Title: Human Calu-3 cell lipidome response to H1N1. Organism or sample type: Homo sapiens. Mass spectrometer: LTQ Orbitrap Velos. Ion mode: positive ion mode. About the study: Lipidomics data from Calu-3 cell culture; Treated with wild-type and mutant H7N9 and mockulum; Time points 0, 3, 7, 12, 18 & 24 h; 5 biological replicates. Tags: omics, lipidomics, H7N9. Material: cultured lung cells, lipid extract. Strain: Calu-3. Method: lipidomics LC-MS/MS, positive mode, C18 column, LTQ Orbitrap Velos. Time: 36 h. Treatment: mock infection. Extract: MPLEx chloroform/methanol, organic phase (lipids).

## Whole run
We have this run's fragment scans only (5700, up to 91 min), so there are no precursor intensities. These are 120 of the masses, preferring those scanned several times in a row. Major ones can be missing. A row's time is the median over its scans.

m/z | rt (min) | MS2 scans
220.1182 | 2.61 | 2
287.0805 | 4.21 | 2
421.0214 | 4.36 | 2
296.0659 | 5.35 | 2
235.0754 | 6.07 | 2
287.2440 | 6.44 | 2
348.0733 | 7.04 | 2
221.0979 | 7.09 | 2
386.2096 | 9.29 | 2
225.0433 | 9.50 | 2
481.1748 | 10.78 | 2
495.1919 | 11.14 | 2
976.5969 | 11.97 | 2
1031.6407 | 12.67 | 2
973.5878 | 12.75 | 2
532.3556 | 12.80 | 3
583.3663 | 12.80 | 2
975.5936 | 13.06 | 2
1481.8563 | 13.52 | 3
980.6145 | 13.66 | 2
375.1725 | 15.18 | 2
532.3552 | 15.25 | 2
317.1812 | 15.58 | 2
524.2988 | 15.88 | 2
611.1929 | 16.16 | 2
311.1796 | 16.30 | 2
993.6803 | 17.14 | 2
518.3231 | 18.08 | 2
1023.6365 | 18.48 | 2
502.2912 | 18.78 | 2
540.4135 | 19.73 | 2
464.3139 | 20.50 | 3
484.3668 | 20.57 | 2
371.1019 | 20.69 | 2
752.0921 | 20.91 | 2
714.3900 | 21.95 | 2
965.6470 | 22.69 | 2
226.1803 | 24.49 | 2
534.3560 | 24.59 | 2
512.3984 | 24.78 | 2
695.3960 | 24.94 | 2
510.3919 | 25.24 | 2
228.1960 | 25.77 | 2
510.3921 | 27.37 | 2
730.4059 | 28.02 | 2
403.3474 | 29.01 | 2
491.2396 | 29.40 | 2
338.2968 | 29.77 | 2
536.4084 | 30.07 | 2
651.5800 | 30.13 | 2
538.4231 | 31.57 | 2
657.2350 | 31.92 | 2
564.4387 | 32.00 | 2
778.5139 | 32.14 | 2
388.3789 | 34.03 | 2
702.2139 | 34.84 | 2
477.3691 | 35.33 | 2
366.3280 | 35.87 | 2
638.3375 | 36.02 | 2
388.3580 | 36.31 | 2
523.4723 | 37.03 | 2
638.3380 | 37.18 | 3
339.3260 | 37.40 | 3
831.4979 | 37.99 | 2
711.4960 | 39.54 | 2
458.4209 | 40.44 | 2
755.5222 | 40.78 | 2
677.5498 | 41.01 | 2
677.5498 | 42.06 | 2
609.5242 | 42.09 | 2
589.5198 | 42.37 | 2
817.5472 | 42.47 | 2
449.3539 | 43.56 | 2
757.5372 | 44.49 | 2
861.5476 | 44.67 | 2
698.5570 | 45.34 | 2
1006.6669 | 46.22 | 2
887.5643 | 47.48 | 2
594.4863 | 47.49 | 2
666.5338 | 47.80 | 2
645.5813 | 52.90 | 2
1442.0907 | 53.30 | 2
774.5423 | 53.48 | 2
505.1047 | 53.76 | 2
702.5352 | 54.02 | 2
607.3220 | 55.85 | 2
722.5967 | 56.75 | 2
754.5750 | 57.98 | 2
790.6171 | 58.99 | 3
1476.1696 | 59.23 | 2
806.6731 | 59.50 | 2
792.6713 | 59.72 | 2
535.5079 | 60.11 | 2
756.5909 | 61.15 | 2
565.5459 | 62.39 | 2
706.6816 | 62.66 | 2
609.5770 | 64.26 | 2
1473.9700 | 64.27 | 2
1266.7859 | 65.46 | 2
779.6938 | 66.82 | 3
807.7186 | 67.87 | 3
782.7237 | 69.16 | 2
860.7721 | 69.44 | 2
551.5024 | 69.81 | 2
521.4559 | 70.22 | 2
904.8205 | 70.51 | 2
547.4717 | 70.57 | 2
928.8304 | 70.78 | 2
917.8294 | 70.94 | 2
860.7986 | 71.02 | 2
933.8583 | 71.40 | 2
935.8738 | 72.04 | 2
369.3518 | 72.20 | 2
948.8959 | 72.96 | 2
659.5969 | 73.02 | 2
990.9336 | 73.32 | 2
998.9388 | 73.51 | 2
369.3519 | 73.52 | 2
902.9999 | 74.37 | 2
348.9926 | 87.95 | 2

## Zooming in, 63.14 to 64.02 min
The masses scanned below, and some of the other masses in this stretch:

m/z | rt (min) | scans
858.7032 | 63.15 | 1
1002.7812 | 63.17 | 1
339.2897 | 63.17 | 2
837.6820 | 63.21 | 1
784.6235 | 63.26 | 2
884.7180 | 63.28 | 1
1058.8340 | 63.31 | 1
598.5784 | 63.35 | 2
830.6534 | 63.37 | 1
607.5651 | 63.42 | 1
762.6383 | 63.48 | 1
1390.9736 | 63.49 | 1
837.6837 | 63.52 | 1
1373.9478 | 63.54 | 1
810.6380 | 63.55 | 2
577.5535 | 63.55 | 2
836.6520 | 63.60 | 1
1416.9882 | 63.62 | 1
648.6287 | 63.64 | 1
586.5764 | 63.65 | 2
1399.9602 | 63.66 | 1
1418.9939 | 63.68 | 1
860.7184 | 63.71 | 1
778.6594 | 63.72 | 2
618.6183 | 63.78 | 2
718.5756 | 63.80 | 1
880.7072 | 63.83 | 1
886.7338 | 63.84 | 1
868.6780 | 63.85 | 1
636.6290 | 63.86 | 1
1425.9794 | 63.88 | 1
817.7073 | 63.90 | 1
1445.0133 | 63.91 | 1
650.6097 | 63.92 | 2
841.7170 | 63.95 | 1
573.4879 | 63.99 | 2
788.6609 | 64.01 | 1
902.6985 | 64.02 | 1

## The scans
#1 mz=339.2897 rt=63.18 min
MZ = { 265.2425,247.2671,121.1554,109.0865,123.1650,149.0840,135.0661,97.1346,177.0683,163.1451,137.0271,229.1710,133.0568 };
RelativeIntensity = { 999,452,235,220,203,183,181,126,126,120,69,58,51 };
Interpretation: The ion is C21H39O3+. This scan alone may not settle the call.

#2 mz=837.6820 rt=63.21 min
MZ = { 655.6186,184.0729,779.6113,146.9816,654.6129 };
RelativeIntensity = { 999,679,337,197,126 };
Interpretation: The ion is C47H95N2NaO6P+. Estimated probability 0.96.
Annotated peaks:
- 146.9816 C2H5NaO4P+

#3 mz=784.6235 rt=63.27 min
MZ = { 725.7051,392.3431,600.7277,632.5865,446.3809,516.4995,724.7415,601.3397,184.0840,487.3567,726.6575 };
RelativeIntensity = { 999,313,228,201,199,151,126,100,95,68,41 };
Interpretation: The ion is C45H87NO7P+. This scan alone may not settle the call.

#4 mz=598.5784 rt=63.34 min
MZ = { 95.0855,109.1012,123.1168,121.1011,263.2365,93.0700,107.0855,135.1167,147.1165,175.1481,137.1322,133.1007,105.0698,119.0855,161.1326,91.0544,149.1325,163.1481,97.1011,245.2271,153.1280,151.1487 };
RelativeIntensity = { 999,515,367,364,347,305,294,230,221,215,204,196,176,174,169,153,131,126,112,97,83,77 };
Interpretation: Best ion formula, uncertain: C37H76NO4+.
Annotated peaks:
- 91.0544 C7H7+
- 93.0700 C7H9+
- 95.0855 C7H11+
- 97.1011 C7H13+
- 105.0698 C8H9+
- 107.0855 C8H11+
- 109.1012 C8H13+
- 119.0855 C9H11+
- 121.1011 C9H13+
- 123.1168 C9H15+
- 133.1007 C10H13+
- 135.1167 C10H15+
- 137.1322 C10H17+
- 147.1165 C11H15+
- 149.1325 C11H17+
- 151.1487 C11H19+
- 153.1280 C10H17O+
- 161.1326 C12H17+
- 163.1481 C12H19+
- 175.1481 C13H19+
- 245.2271 C18H29+
- 263.2365 C18H31O+

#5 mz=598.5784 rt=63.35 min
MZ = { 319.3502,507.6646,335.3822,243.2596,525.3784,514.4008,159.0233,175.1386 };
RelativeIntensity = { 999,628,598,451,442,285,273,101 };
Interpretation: Best ion formula, uncertain: C37H76NO4+. This scan alone may not settle the call. Much of the strong signal is not assigned to this ion.

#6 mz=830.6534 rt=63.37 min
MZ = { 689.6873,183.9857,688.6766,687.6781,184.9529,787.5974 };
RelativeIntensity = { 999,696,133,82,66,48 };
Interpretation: Best ion formula, uncertain: C47H91NO8P+. What was isolated is the M+2 isotope of that ion.

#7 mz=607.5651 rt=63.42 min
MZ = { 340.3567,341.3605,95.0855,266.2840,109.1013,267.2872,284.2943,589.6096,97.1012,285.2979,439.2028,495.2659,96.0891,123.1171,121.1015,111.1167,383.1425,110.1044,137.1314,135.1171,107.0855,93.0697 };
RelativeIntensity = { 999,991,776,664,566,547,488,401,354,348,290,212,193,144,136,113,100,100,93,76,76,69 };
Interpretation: Small ions: 135.1171 C10H15+, 123.1171 C9H15+, 121.1015 C9H13+, 111.1167 C8H15+, 109.1013 C8H13+, 107.0855 C8H11+, 97.1012 C7H13+, 95.0855 C7H11+, 93.0697 C7H9+.

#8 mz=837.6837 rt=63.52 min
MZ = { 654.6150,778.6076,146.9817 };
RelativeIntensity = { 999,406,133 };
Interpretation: Likely the lipid SM 42:1;O2 (C47H95N2O6P, [M+Na]+). Estimated probability 0.83.
Annotated peaks:
- 146.9817 C2H5NaO4P+
- 778.6076 C44H86NNaO6P+ (loss of C3H9N)

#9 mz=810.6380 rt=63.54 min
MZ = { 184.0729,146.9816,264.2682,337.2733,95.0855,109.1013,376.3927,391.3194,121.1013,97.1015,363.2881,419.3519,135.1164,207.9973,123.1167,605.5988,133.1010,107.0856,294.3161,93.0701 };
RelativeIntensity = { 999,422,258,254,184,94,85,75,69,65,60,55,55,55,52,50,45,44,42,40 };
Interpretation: Best ion formula, uncertain: C47H89NO7P+. Estimated probability 0.59.
Annotated peaks:
- 93.0701 C7H9+
- 95.0855 C7H11+
- 97.1015 C7H13+
- 107.0856 C8H11+
- 109.1013 C8H13+
- 121.1013 C9H13+
- 123.1167 C9H15+
- 133.1010 C10H13+
- 135.1164 C10H15+
- 184.0729 C5H15NO4P+
- 264.2682 C18H34N+
- 294.3161 C20H40N+
- 337.2733 C21H37O3+
- 363.2881 C23H39O3+
- 376.3927 C26H50N+
- 391.3194 C25H43O3+
- 419.3519 C27H47O3+
- 605.5988 C44H77+

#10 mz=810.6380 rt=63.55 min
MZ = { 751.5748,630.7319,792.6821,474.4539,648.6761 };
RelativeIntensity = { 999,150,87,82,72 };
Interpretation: Best ion formula, uncertain: C47H89NO7P+. This scan alone may not settle the call. Much of the strong signal is not assigned to this ion.

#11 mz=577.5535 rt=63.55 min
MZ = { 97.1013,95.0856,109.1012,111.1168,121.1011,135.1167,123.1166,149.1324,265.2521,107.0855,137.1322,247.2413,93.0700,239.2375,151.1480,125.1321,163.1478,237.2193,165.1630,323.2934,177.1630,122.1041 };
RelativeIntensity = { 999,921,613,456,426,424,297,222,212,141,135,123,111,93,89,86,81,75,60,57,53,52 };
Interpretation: Small ions: 165.1630 C12H21+, 163.1478 C12H19+, 151.1480 C11H19+, 149.1324 C11H17+, 137.1322 C10H17+, 135.1167 C10H15+, 125.1321 C9H17+, 123.1166 C9H15+, 121.1011 C9H13+, 111.1168 C8H15+, 109.1012 C8H13+, 107.0855 C8H11+, 97.1013 C7H13+, 95.0856 C7H11+, 93.0700 C7H9+. Candidate ion formulas, none certain: C38H73O3+, score 0.39.

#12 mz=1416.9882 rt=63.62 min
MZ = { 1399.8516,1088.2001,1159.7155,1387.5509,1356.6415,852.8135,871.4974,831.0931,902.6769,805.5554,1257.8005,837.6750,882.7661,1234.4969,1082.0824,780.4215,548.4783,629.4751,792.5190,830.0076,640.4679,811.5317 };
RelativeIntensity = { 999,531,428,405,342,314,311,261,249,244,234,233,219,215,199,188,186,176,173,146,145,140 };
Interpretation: Best ion formula, uncertain: C77H144NO17P2+. This scan alone may not settle the call. Much of the strong signal is not assigned to this ion.

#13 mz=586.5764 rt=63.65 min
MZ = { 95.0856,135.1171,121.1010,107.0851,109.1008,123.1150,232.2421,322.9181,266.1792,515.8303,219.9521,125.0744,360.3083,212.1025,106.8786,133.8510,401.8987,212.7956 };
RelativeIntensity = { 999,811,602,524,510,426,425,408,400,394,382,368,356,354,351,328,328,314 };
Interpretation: Best ion formula, uncertain: C36H76NO4+.

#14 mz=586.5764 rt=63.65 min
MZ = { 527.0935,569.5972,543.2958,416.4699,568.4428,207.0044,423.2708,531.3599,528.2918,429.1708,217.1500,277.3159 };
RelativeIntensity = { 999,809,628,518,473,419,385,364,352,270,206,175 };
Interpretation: Best ion formula, uncertain: C36H76NO4+. This scan alone may not settle the call.

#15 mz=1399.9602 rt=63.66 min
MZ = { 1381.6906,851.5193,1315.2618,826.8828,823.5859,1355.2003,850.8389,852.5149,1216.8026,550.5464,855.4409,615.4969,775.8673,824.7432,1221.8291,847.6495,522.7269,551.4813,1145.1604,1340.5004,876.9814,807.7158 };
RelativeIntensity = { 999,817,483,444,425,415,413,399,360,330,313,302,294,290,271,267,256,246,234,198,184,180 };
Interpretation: Best ion formula, uncertain: C77H141O17P2+. Another ion of the same compound would help confirm this. Much of the strong signal is not assigned to this ion.

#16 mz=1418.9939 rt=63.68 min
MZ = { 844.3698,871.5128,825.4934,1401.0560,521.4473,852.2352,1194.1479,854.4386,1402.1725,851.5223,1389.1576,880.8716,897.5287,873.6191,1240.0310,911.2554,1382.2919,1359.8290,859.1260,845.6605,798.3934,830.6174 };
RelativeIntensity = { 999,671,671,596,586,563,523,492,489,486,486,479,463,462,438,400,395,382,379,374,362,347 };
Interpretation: Best ion formula, uncertain: C77H144NO17P2+. What was isolated is the M+2 isotope of that ion.

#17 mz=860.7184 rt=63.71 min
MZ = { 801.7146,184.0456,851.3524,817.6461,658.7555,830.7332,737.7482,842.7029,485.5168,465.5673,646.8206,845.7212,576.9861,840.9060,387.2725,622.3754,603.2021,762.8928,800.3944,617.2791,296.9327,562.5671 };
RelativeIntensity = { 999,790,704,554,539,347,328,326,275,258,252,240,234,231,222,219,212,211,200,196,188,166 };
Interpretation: Tentatively the lipid HexCer 43:0;O4 (C49H97NO10, [M+H]+).

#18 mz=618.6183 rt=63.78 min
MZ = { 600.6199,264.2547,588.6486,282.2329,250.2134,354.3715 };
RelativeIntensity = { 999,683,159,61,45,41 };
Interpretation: The ion is C41H80NO2+. This scan alone may not settle the call. Much of the strong signal is not assigned to this ion.

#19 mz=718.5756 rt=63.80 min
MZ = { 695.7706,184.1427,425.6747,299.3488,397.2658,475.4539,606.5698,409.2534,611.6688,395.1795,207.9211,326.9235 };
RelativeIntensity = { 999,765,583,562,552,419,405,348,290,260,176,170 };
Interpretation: Best ion formula, uncertain: C40H81NO7P+. This scan alone may not settle the call.

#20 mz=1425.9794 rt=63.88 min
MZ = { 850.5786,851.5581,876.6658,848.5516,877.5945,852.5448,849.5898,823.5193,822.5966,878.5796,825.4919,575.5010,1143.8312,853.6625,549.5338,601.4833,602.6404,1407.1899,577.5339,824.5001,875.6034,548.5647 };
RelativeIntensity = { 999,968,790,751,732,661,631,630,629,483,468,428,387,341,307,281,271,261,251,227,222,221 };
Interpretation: Best ion formula, uncertain: C79H143O17P2+. Another ion of the same compound would help confirm this. Much of the strong signal is not assigned to this ion.

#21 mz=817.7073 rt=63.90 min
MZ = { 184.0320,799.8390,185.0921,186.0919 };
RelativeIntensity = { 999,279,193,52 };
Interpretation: Tentatively the lipid SM 42:1;O2 (C47H96N2O6P, [M]+). What was isolated is the M+2 isotope of that ion. Estimated probability 0.62.

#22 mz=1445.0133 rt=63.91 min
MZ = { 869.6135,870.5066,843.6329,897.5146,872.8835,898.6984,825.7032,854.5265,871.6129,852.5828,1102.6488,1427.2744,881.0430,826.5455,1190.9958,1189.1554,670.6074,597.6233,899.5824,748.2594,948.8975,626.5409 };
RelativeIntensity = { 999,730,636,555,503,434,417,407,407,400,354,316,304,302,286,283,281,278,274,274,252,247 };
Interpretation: Best ion formula, uncertain: C79H146NO17P2+. What was isolated is the M+2 isotope of that ion.

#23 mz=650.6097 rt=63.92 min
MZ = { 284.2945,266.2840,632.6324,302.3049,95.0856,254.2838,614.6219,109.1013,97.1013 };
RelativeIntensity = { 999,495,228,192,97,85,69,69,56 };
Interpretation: Candidate ion formulas, none certain: C41H80NO4+, score 0.83. If C41H80NO4+: assigned ions: 302.3049 C18H40NO2+, 284.2945 C18H38NO+, 266.2840 C18H36N+, 254.2838 C17H36N+, 109.1013 C8H13+, 97.1013 C7H13+, 95.0856 C7H11+.

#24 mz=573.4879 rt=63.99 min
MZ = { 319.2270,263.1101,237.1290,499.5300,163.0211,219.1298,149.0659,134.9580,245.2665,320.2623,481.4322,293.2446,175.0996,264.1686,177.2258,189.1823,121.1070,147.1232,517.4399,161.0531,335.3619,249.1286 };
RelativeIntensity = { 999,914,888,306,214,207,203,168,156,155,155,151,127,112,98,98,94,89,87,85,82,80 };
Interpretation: Best ion formula, uncertain: C37H65O4+.

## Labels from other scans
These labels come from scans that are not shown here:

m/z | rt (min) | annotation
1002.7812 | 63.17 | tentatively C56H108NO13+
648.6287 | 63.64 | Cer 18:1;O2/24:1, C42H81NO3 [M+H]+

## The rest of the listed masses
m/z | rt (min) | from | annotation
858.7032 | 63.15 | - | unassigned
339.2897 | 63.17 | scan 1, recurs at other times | probably C21H39O3+ (perhaps background, or a peak's tail)
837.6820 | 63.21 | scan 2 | C47H95N2NaO6P+
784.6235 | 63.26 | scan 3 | probably C45H87NO7P+
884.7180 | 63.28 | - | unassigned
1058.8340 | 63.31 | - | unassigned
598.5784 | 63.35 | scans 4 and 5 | tentatively C37H76NO4+
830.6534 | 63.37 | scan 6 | perhaps an isotope peak of C47H91NO8P+
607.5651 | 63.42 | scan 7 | unassigned
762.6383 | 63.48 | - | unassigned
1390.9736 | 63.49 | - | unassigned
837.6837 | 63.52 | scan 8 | likely SM 42:1;O2, C47H95N2O6P [M+Na]+
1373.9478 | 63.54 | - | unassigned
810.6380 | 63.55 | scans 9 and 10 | tentatively C47H89NO7P+
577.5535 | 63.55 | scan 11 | unassigned
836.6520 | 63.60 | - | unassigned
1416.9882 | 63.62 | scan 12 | tentatively C77H144NO17P2+ (the spectrum may be mixed)
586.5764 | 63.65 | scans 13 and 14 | tentatively C36H76NO4+
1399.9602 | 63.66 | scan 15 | tentatively C77H141O17P2+ (the spectrum may be mixed)
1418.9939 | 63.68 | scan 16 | perhaps an isotope peak of C77H144NO17P2+
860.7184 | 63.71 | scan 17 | tentatively HexCer 43:0;O4, C49H97NO10 [M+H]+
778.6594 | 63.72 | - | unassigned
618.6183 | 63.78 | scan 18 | probably C41H80NO2+ (the spectrum may be mixed)
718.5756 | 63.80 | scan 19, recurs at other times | tentatively C40H81NO7P+ (perhaps background, or a peak's tail)
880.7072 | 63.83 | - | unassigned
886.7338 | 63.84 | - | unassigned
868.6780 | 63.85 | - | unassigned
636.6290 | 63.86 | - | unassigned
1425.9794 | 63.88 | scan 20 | tentatively C79H143O17P2+ (the spectrum may be mixed)
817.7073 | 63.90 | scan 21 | perhaps an isotope peak of C47H96N2O6P+
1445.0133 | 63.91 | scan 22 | perhaps an isotope peak of C79H146NO17P2+
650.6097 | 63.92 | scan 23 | unassigned
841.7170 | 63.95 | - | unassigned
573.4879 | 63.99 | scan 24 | tentatively C37H65O4+
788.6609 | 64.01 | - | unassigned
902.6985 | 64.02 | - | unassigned